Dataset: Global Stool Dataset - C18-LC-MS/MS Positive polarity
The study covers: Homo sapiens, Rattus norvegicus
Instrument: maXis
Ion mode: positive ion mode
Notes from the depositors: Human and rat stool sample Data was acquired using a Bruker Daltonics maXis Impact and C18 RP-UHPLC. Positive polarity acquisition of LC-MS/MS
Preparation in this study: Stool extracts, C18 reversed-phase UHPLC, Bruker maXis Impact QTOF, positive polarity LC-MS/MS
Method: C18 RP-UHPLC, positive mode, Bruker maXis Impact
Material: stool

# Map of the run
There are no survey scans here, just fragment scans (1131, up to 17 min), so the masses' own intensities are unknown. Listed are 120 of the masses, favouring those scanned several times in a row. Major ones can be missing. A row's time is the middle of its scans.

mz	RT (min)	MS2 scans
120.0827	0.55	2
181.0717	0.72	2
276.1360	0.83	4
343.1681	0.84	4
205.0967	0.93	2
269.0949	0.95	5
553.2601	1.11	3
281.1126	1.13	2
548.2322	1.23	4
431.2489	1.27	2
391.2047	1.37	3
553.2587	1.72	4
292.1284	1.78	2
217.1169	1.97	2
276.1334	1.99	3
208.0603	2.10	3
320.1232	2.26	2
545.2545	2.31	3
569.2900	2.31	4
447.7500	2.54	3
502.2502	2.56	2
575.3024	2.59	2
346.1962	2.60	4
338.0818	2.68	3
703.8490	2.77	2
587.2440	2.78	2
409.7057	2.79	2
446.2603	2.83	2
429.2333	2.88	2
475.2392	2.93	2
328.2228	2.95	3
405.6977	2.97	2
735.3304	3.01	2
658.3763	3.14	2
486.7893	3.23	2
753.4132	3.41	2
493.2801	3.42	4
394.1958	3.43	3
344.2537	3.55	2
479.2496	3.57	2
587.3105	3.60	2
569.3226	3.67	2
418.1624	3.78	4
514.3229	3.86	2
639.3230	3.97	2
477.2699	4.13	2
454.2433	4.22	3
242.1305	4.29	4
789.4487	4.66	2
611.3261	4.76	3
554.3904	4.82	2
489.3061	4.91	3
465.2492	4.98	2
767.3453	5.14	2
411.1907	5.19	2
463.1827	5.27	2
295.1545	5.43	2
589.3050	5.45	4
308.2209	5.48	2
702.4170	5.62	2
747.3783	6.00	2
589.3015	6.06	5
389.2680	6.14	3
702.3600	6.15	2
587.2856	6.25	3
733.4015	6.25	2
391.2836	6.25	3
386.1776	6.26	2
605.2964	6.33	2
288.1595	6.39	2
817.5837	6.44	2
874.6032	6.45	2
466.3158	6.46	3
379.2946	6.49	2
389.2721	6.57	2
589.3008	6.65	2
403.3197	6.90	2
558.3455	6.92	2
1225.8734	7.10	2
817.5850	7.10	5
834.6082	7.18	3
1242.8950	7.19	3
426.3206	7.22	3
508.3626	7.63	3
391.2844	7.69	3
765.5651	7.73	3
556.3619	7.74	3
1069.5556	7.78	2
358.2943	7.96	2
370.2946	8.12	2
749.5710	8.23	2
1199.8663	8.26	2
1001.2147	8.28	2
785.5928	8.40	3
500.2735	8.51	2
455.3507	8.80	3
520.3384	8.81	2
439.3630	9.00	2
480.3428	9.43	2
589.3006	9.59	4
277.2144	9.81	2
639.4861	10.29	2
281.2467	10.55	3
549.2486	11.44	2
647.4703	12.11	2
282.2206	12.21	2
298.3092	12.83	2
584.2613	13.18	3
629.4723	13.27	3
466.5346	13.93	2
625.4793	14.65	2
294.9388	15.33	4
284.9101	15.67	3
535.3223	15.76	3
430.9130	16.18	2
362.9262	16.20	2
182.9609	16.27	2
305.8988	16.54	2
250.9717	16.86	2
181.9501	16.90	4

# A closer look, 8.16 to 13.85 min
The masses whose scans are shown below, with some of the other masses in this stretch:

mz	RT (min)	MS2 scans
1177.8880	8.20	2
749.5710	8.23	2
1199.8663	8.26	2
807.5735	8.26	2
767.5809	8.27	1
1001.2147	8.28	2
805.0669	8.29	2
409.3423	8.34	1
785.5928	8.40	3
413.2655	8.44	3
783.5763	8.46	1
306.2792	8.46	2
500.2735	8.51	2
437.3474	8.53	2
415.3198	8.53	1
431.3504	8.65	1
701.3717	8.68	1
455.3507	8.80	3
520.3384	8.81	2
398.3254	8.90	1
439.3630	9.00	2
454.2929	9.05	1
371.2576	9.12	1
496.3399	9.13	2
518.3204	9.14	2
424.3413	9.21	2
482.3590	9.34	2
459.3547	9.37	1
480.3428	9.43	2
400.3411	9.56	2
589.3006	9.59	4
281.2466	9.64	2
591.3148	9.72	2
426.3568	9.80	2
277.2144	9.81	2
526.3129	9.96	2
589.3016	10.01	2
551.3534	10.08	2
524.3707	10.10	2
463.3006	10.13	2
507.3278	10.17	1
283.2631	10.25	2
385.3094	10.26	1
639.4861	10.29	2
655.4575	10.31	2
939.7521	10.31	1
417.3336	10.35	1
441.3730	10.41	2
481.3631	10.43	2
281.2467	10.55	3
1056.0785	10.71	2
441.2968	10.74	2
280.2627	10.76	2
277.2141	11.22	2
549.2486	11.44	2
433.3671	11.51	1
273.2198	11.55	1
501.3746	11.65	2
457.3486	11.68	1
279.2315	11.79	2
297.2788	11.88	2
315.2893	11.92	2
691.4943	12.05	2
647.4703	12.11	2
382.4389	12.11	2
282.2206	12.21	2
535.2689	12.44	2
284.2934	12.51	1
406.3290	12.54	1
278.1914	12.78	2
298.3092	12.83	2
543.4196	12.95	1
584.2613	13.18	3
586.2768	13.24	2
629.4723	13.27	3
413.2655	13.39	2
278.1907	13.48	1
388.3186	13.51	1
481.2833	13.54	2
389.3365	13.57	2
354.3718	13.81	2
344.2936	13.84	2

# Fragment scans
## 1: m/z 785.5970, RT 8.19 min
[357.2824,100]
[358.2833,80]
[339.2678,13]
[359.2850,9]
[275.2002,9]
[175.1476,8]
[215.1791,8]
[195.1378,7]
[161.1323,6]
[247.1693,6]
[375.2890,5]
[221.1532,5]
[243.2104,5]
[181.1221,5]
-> Best ion formula, uncertain: C48H81O8+. This scan alone may not settle the call. Some main peaks are unassigned, so the spectrum may be mixed.

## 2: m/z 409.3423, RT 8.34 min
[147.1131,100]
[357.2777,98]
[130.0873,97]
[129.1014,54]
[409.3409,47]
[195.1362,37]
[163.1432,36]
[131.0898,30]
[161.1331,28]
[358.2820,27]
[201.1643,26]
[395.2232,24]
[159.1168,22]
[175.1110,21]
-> Best ion formula, uncertain: C24H45N2O3+.

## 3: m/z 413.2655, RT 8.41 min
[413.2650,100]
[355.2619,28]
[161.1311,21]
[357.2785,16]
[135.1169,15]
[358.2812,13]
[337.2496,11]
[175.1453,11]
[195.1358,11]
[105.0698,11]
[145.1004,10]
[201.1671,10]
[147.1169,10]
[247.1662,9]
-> [M+Na]+ of C24H38O4; probably CC(CCC(=O)O)C1CCC2C3CC(=O)C4CC(O)CCC4(C)C3CCC12C or a near isomer. Confidence 0.83. Class: Steroids and steroid derivatives.
Assigned peaks:
- 105.0698 C8H9+
- 135.1169 C10H15+
- 145.1004 C11H13+
- 147.1169 C11H15+
- 161.1311 C12H17+
- 195.1358 C10H20NaO2+
- 247.1662 C14H24NaO2+
- 413.2650 precursor

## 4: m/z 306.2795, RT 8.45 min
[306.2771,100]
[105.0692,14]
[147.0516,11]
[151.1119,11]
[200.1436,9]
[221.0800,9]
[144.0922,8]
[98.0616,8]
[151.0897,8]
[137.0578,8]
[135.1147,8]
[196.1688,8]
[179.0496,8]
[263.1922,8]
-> Best ion formula, uncertain: C20H36NO+.

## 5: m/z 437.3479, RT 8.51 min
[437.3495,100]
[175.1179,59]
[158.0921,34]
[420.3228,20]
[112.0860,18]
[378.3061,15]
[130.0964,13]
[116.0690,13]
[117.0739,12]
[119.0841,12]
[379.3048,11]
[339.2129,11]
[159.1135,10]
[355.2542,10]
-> Ion C24H45N4O3+, likely [M+H]+ of C24H44N4O3; structure open.

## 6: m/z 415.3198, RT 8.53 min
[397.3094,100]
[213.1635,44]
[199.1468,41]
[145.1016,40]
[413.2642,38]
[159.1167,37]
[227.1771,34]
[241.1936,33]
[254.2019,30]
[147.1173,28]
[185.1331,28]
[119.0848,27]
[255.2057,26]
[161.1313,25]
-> The ion is C27H43O3+. Confidence 1.00. Class: Steroids and steroid derivatives.
Assigned peaks:
- 119.0848 C9H11+
- 145.1016 C11H13+
- 147.1173 C11H15+
- 159.1167 C12H15+
- 161.1313 C12H17+
- 185.1331 C14H17+
- 199.1468 C15H19+
- 213.1635 C16H21+
- 241.1936 C18H25+
- 254.2019 C19H26+•
- 397.3094 C27H41O2+

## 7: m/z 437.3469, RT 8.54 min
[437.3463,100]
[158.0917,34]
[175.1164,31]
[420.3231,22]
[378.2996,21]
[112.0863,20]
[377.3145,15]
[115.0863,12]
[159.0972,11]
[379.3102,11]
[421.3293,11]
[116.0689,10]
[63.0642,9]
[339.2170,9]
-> Ion C24H45N4O3+, likely [M+H]+ of C24H44N4O3; structure open.

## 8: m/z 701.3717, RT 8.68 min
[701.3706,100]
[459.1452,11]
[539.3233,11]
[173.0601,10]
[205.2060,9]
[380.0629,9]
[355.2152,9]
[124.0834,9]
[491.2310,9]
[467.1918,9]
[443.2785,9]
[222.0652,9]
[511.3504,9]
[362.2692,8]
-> Formula C41H45FN8O2 ([M+H]+), rings plus double bonds: 23. No structure assigned.
Assigned peaks:
- 173.0601 C11H9O2+
- 205.2060 C11H26FN2+
- 362.2692 C20H33FN5+
- 459.1452 C26H16FN8+
- 701.3706 precursor

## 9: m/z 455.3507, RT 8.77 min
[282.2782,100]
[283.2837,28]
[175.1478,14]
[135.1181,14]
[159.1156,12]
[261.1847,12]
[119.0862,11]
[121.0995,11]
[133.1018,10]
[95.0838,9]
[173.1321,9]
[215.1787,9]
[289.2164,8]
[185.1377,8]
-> The ion is C30H47O3+. Some main peaks are unassigned, so the spectrum may be mixed.

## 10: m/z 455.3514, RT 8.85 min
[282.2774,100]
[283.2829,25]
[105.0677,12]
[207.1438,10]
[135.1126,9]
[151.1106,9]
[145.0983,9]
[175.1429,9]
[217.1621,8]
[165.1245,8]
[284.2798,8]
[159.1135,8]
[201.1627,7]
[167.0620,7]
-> The ion is C30H47O3+. This scan alone may not settle the call. Some main peaks are unassigned, so the spectrum may be mixed.

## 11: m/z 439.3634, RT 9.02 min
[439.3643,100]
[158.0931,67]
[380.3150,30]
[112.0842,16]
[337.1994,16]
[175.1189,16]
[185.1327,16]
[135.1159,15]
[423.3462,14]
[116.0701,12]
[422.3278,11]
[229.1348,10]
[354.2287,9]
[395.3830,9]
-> Probably FA 18:1 amide of arginine, C24H46N4O3, as [M+H]+.

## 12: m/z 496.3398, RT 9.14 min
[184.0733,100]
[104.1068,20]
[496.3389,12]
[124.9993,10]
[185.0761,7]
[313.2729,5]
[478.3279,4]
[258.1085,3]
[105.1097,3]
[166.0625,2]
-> lysophosphatidylcholine; LPC 16:0; C24H50NO7P; [M+H]+.
Assigned peaks:
- 104.1068 C5H14NO+
- 124.9993 C2H6O4P+
- 184.0733 C5H15NO4P+
- 313.2729 C19H37O3+
- 478.3279 C24H49NO6P+
- 496.3389 precursor

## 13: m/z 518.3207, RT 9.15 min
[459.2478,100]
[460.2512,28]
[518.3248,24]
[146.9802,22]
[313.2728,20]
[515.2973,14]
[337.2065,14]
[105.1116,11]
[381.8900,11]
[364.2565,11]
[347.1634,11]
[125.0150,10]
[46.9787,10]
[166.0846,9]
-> Comes out with scan 12, and together they fit one molecule, C24H50NO7P, as [M+H]+ there and [M+Na]+ here. A weak lead: LPC 16:0, C24H50NO7P, [M+Na]+. Confidence 0.56.
Assigned peaks:
- 313.2728 C19H37O3+
- 459.2478 C21H41NaO7P+
- 518.3248 precursor

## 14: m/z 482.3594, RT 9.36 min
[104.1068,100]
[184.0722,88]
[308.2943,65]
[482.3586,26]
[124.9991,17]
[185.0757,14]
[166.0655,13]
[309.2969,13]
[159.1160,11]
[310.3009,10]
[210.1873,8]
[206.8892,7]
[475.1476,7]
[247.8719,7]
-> Probably LPC O-16:0, C24H52NO6P, as [M+H]+. This scan alone may not settle the call. Confidence 0.85.
Assigned peaks:
- 104.1068 C5H14NO+
- 124.9991 C2H6O4P+
- 159.1160 C12H15+
- 184.0722 C5H15NO4P+
- 482.3586 precursor

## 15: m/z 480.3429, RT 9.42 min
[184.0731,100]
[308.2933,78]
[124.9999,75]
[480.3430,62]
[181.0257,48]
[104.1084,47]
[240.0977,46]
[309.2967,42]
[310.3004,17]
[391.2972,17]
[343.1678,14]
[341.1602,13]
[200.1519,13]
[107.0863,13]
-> Ion C24H51NO6P+, likely [M+H]+ of C24H50NO6P; structure open.

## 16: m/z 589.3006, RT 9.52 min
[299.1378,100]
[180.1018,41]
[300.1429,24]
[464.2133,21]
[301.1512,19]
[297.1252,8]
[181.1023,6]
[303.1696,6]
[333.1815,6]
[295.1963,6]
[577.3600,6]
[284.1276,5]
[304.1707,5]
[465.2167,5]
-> Tentatively C=CC1=C(C)C(Cc2[nH]c(Cc3[nH]c(C=C4NC(=O)C(C)=C4CC)c(C)c3CCC(=O)O)c(CCC(=O)O)c2C)NC1=O or a related isomer (C33H40N4O6, [M+H]+). Confidence 0.50. Class: Tetrapyrroles and derivatives.
Assigned peaks:
- 180.1018 C10H14NO2+
- 284.1276 C17H18NO3+
- 295.1963 C11H27N4O5+
- 299.1378 C17H19N2O3+
- 303.1696 C17H23N2O3+
- 304.1707 C21H22NO+

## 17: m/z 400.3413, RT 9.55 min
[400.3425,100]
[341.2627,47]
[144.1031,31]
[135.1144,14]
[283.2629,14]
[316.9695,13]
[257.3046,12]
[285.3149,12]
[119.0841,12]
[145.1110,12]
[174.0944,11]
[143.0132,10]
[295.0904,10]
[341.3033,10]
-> Best ion formula, uncertain: C23H46NO4+.

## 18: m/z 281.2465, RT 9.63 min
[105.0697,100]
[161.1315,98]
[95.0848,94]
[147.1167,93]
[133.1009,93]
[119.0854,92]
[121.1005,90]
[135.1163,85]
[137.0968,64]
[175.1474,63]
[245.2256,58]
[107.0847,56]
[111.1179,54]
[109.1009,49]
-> The ion is C18H33O2+. Confidence 1.00.
Assigned peaks:
- 95.0848 C7H11+
- 105.0697 C8H9+
- 107.0847 C8H11+
- 109.1009 C8H13+
- 119.0854 C9H11+
- 121.1005 C9H13+
- 133.1009 C10H13+
- 135.1163 C10H15+
- 147.1167 C11H15+
- 245.2256 C18H29+

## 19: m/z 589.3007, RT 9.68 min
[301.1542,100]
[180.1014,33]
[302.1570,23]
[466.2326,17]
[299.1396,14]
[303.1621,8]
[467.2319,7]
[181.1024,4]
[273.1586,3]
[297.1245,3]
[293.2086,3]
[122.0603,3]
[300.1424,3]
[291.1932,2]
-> Ion C33H41N4O6+, likely [M+H]+ of C33H40N4O6; structure open. Confidence 0.94. Class: Tetrapyrroles and derivatives.
Assigned peaks:
- 180.1014 C10H14NO2+
- 299.1396 C17H19N2O3+
- 301.1542 C17H21N2O3+
- 466.2326 C26H32N3O5+
- 467.2319 C30H31N2O3+

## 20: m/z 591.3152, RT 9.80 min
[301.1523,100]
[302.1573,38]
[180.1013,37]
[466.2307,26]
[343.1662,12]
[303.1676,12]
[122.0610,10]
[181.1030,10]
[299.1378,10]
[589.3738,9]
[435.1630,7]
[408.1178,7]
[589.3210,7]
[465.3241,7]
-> Best ion formula, uncertain: C33H43N4O6+. Confidence 0.52. Class: Tetrapyrroles and derivatives.
Assigned peaks:
- 180.1013 C10H14NO2+
- 299.1378 C17H19N2O3+
- 301.1523 C17H21N2O3+
- 303.1676 C17H23N2O3+
- 408.1178 C21H18N3O6+
- 435.1630 C23H23N4O5+
- 466.2307 C26H32N3O5+

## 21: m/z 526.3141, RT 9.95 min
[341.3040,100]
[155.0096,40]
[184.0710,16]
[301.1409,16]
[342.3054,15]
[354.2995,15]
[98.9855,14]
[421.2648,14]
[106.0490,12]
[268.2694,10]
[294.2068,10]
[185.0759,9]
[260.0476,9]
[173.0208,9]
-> Probably LPS 18:0, C24H48NO9P, as [M+H]+. Confidence 0.78.
Assigned peaks:
- 106.0490 C3H8NO3+
- 155.0096 C3H8O5P+
- 173.0208 C3H10O6P+
- 301.1409 C11H26O7P+
- 341.3040 C21H41O3+
- 354.2995 C21H40NO3+

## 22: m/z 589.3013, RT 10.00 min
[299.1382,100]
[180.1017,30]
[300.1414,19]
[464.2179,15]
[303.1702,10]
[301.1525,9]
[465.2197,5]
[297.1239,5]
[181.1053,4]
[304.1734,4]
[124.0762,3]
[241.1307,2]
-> Tentatively C=CC1=C(C)C(Cc2[nH]c(Cc3[nH]c(C=C4NC(=O)C(C)=C4CC)c(C)c3CCC(=O)O)c(CCC(=O)O)c2C)NC1=O or a related isomer (C33H40N4O6, [M+H]+). Confidence 0.51. Class: Tetrapyrroles and derivatives.
Assigned peaks:
- 180.1017 C10H14NO2+
- 297.1239 C17H17N2O3+
- 299.1382 C17H19N2O3+
- 301.1525 C17H21N2O3+
- 303.1702 C17H23N2O3+

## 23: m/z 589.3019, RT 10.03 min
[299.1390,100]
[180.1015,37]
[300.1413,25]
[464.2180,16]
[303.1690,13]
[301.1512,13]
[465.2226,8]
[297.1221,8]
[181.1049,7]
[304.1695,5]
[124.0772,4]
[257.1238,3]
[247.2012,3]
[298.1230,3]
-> Tentatively C=CC1=C(C)C(Cc2[nH]c(Cc3[nH]c(C=C4NC(=O)C(C)=C4CC)c(C)c3CCC(=O)O)c(CCC(=O)O)c2C)NC1=O or a related isomer (C33H40N4O6, [M+H]+). Confidence 0.51. Class: Tetrapyrroles and derivatives.
Assigned peaks:
- 180.1015 C10H14NO2+
- 297.1221 C17H17N2O3+
- 299.1390 C17H19N2O3+
- 303.1690 C17H23N2O3+
- 465.2226 C28H33O6+

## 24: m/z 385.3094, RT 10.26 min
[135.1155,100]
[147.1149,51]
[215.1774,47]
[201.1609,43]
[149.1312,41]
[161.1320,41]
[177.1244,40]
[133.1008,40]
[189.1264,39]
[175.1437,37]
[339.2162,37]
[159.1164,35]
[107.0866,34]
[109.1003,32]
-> The ion is C26H41O2+. Confidence 0.96. Class: Steroids and steroid derivatives.
Assigned peaks:
- 109.1003 C8H13+
- 133.1008 C10H13+
- 135.1155 C10H15+
- 149.1312 C11H17+
- 159.1164 C12H15+
- 161.1320 C12H17+
- 189.1264 C13H17O+
- 215.1774 C16H23+
Chance of each structure for C26H44O4 [M+H-2H2O]+:
- COC(=O)CCC(C)C1CCC2C3C(C)CC4CC(O)CCC4(C)C3CC(O)C12C 10%
- CCOC(=O)CCC(C)C1CCC2C3C(O)CC4CC(O)CCC4(C)C3CCC12C 9%
- CCOC(=O)CCC(C)C1CCC2C3CCC4CC(O)CCC4(C)C3CC(O)C12C 5%
- CCOC(=O)CCC(C)C1CCC2C3CC(O)C4CC(O)CCC4(C)C3CCC12C 5%
- something else 71%

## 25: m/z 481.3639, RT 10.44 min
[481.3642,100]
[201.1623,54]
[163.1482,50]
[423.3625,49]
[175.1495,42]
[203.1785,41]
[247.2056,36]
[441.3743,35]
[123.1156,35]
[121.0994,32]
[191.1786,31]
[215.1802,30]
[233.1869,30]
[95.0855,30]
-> Ion C30H50NaO3+, likely [M+Na]+ of C30H50O3; structure open. This scan alone may not settle the call. Confidence 0.81.
Assigned peaks:
- 95.0855 C7H11+
- 123.1156 C9H15+
- 163.1482 C12H19+
- 191.1786 C14H23+
- 201.1623 C15H21+
- 203.1785 C15H23+
- 215.1802 C16H23+
- 233.1869 C14H26NaO+
- 247.2056 C17H27O+
- 423.3625 C30H47O+
- 441.3743 C30H49O2+
- 481.3642 precursor

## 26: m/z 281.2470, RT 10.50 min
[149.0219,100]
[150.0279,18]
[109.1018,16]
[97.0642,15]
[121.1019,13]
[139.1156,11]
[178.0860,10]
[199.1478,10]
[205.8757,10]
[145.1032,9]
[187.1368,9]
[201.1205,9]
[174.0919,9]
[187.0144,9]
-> Best ion formula, uncertain: C18H33O2+. Some main peaks are unassigned, so the spectrum may be mixed.

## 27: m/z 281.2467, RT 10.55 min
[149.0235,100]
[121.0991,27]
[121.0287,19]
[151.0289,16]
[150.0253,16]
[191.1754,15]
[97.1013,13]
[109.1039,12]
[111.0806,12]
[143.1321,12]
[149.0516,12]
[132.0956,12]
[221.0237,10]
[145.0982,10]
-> Best ion formula, uncertain: C18H33O2+. Some main peaks are unassigned, so the spectrum may be mixed.

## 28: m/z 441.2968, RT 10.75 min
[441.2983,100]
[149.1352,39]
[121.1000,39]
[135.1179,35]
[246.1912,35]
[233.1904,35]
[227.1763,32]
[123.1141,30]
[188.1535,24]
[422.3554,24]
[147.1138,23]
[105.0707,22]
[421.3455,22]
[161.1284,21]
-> Best ion formula, uncertain: C28H41O4+. The call may need more than this one scan. Some main peaks are unassigned, so the spectrum may be mixed.

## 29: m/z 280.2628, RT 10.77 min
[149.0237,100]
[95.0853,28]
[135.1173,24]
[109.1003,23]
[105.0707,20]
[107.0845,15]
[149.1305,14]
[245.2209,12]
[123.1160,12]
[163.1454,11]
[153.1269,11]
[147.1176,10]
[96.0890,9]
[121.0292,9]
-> Best ion formula, uncertain: C18H34NO+. Some main peaks are unassigned, so the spectrum may be mixed.

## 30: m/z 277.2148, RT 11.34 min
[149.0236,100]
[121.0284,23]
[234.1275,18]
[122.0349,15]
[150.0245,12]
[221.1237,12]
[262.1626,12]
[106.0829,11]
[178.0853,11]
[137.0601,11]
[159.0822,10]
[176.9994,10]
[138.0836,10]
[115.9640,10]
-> Best ion formula, uncertain: C18H29O2+. This scan alone may not settle the call. Some main peaks are unassigned, so the spectrum may be mixed.

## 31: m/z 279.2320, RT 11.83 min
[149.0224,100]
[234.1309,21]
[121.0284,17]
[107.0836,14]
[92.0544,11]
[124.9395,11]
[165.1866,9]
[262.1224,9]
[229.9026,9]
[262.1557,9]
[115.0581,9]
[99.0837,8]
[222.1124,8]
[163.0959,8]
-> Best ion formula, uncertain: C18H31O2+. Some main peaks are unassigned, so the spectrum may be mixed.

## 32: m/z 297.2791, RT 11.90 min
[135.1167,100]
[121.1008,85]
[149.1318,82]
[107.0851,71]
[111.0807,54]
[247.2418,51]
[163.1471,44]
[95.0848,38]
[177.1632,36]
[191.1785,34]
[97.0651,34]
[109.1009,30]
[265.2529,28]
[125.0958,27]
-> A weak lead: FA 18:1 methyl ester, C19H36O2, [M+H]+. Confidence 0.57.
Assigned peaks:
- 95.0848 C7H11+
- 97.0651 C6H9O+
- 107.0851 C8H11+
- 109.1009 C8H13+
- 111.0807 C7H11O+
- 121.1008 C9H13+
- 125.0958 C8H13O+
- 135.1167 C10H15+
- 149.1318 C11H17+
- 163.1471 C12H19+
- 247.2418 C18H31+
- 265.2529 C18H33O+

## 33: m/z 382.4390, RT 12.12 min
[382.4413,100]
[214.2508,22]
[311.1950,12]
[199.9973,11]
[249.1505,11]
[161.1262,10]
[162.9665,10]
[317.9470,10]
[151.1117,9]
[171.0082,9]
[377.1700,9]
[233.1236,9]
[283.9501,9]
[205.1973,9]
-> Best ion formula, uncertain: C26H56N+. This scan alone may not settle the call.

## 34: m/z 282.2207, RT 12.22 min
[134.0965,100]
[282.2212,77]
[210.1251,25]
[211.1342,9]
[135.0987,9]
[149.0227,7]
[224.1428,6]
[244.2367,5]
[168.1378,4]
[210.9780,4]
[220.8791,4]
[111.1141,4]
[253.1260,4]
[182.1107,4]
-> [M+H]+ of C20H27N; probably DBDPA, CC(C)(C)c1ccc(Nc2ccc(C(C)(C)C)cc2)cc1 or a near isomer. Confidence 0.75. Class: Benzene and substituted derivatives.
Assigned peaks:
- 134.0965 C9H12N+
- 224.1428 C16H18N+
- 282.2212 precursor
Chance of each structure for C20H27N [M+H]+:
- DBDPA, CC(C)(C)c1ccc(Nc2ccc(C(C)(C)C)cc2)cc1 47%
- N-phenyl-4-(2,4,4-trimethylpentan-2-yl)aniline, CC(C)(C)CC(C)(C)c1ccc(Nc2ccccc2)cc1 27%
- something else 26%

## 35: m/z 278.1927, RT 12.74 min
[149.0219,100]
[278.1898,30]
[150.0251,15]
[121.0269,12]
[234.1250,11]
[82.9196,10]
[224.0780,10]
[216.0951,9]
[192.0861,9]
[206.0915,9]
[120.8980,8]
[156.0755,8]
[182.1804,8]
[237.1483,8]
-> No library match. Formula: undetermined.

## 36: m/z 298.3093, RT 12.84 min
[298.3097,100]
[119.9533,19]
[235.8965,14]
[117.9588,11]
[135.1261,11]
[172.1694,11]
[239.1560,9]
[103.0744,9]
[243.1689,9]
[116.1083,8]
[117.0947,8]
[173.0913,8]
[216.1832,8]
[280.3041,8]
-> Best ion formula, uncertain: C19H40NO+.

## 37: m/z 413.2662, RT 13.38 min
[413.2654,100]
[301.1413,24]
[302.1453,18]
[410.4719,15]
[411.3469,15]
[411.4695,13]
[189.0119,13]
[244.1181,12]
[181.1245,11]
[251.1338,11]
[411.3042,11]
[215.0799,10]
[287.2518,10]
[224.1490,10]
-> Best ion formula, uncertain: C24H38NaO4+. Some main peaks are unassigned, so the spectrum may be mixed.

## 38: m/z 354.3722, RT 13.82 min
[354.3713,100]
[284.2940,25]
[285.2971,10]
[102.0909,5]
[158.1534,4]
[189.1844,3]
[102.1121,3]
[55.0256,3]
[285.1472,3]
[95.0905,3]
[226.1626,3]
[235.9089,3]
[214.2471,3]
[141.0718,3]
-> Tentatively N-undecyldodecanamide, CCCCCCCCCCCNC(=O)CCCCCCCCCCC or a related isomer (C23H47NO, [M+H]+).

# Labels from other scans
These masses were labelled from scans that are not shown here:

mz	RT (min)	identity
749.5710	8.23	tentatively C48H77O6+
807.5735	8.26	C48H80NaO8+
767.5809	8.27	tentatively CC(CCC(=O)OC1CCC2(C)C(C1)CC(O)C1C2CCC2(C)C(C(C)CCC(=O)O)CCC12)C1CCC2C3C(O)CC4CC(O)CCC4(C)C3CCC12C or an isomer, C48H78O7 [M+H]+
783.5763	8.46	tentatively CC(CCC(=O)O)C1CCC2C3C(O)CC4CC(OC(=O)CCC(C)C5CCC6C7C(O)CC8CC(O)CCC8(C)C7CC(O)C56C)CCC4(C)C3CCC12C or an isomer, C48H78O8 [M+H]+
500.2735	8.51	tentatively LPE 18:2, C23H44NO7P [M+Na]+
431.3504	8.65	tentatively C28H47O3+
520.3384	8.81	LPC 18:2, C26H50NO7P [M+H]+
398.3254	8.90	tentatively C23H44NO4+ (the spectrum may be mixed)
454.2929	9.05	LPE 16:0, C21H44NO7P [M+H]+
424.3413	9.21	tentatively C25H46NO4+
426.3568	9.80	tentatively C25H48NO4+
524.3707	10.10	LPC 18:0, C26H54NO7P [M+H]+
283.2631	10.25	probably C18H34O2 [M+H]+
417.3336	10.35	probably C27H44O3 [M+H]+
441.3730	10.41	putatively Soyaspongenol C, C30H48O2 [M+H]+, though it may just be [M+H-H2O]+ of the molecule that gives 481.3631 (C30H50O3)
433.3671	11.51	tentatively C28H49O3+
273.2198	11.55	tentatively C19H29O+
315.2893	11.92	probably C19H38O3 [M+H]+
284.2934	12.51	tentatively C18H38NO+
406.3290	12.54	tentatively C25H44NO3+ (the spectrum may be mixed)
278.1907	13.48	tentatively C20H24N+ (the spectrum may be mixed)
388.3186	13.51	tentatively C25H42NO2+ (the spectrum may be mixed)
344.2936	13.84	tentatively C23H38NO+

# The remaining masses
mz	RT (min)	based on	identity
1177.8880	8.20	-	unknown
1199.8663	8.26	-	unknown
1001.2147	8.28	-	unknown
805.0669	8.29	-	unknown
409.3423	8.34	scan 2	tentatively C24H45N2O3+
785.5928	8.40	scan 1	tentatively C48H81O8+ (the spectrum may be mixed)
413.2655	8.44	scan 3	likely CC(CCC(=O)O)C1CCC2C3CC(=O)C4CC(O)CCC4(C)C3CCC12C or an isomer, C24H38O4 [M+Na]+
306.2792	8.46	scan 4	tentatively C20H36NO+
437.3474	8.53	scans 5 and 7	probably C24H44N4O3 [M+H]+
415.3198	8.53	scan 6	C27H43O3+
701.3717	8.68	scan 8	probably C41H45FN8O2 [M+H]+
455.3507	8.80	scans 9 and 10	probably C30H47O3+ (the spectrum may be mixed)
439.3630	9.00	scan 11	likely FA 18:1 amide of arginine, C24H46N4O3 [M+H]+
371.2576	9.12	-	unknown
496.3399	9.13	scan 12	LPC 16:0, C24H50NO7P [M+H]+
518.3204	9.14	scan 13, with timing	probably [M+Na]+ of the molecule that gives 496.3399 (LPC 16:0)
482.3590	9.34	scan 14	likely LPC O-16:0, C24H52NO6P [M+H]+
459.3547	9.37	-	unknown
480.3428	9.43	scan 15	probably C24H50NO6P [M+H]+
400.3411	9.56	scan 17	tentatively C23H46NO4+
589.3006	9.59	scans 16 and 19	tentatively C=CC1=C(C)C(Cc2[nH]c(Cc3[nH]c(C=C4NC(=O)C(C)=C4CC)c(C)c3CCC(=O)O)c(CCC(=O)O)c2C)NC1=O or an isomer, C33H40N4O6 [M+H]+
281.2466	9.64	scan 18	C18H33O2+
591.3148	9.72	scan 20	tentatively C33H43N4O6+
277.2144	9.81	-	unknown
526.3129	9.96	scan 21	likely LPS 18:0, C24H48NO9P [M+H]+
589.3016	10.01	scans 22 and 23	tentatively C=CC1=C(C)C(Cc2[nH]c(Cc3[nH]c(C=C4NC(=O)C(C)=C4CC)c(C)c3CCC(=O)O)c(CCC(=O)O)c2C)NC1=O or an isomer, C33H40N4O6 [M+H]+
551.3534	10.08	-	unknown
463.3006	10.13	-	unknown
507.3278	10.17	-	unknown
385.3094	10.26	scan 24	C26H41O2+
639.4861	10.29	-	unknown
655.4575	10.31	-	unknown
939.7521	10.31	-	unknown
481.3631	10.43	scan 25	probably C30H50O3 [M+Na]+
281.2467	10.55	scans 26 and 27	tentatively C18H33O2+ (the spectrum may be mixed)
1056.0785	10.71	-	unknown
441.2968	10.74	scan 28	tentatively C28H41O4+ (the spectrum may be mixed)
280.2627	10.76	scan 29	tentatively C18H34NO+ (the spectrum may be mixed)
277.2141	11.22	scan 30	tentatively C18H29O2+ (the spectrum may be mixed)
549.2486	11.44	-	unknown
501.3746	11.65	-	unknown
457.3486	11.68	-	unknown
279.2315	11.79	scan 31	tentatively C18H31O2+ (the spectrum may be mixed)
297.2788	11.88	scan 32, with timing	tentatively FA 18:1 methyl ester, C19H36O2 [M+H]+, though it may just be [M+H-H2O]+ of the molecule that gives 315.2893 (C19H38O3)
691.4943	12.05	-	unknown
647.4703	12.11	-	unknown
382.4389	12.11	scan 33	tentatively C26H56N+
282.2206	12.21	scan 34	likely DBDPA or an isomer, C20H27N [M+H]+, usually a lab contaminant
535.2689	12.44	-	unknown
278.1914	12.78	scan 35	unknown
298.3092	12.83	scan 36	tentatively C19H40NO+
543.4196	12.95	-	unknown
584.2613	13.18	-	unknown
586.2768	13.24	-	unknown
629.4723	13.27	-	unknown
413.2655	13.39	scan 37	tentatively C24H38NaO4+ (the spectrum may be mixed)
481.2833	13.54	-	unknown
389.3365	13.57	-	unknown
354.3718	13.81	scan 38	tentatively N-undecyldodecanamide or an isomer, C23H47NO [M+H]+

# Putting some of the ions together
- At 9.13 min, 2 masses probably come from one molecule, LPC 16:0 (C24H50NO7P): 496.3399 [M+H]+ and 518.3204 [M+Na]+.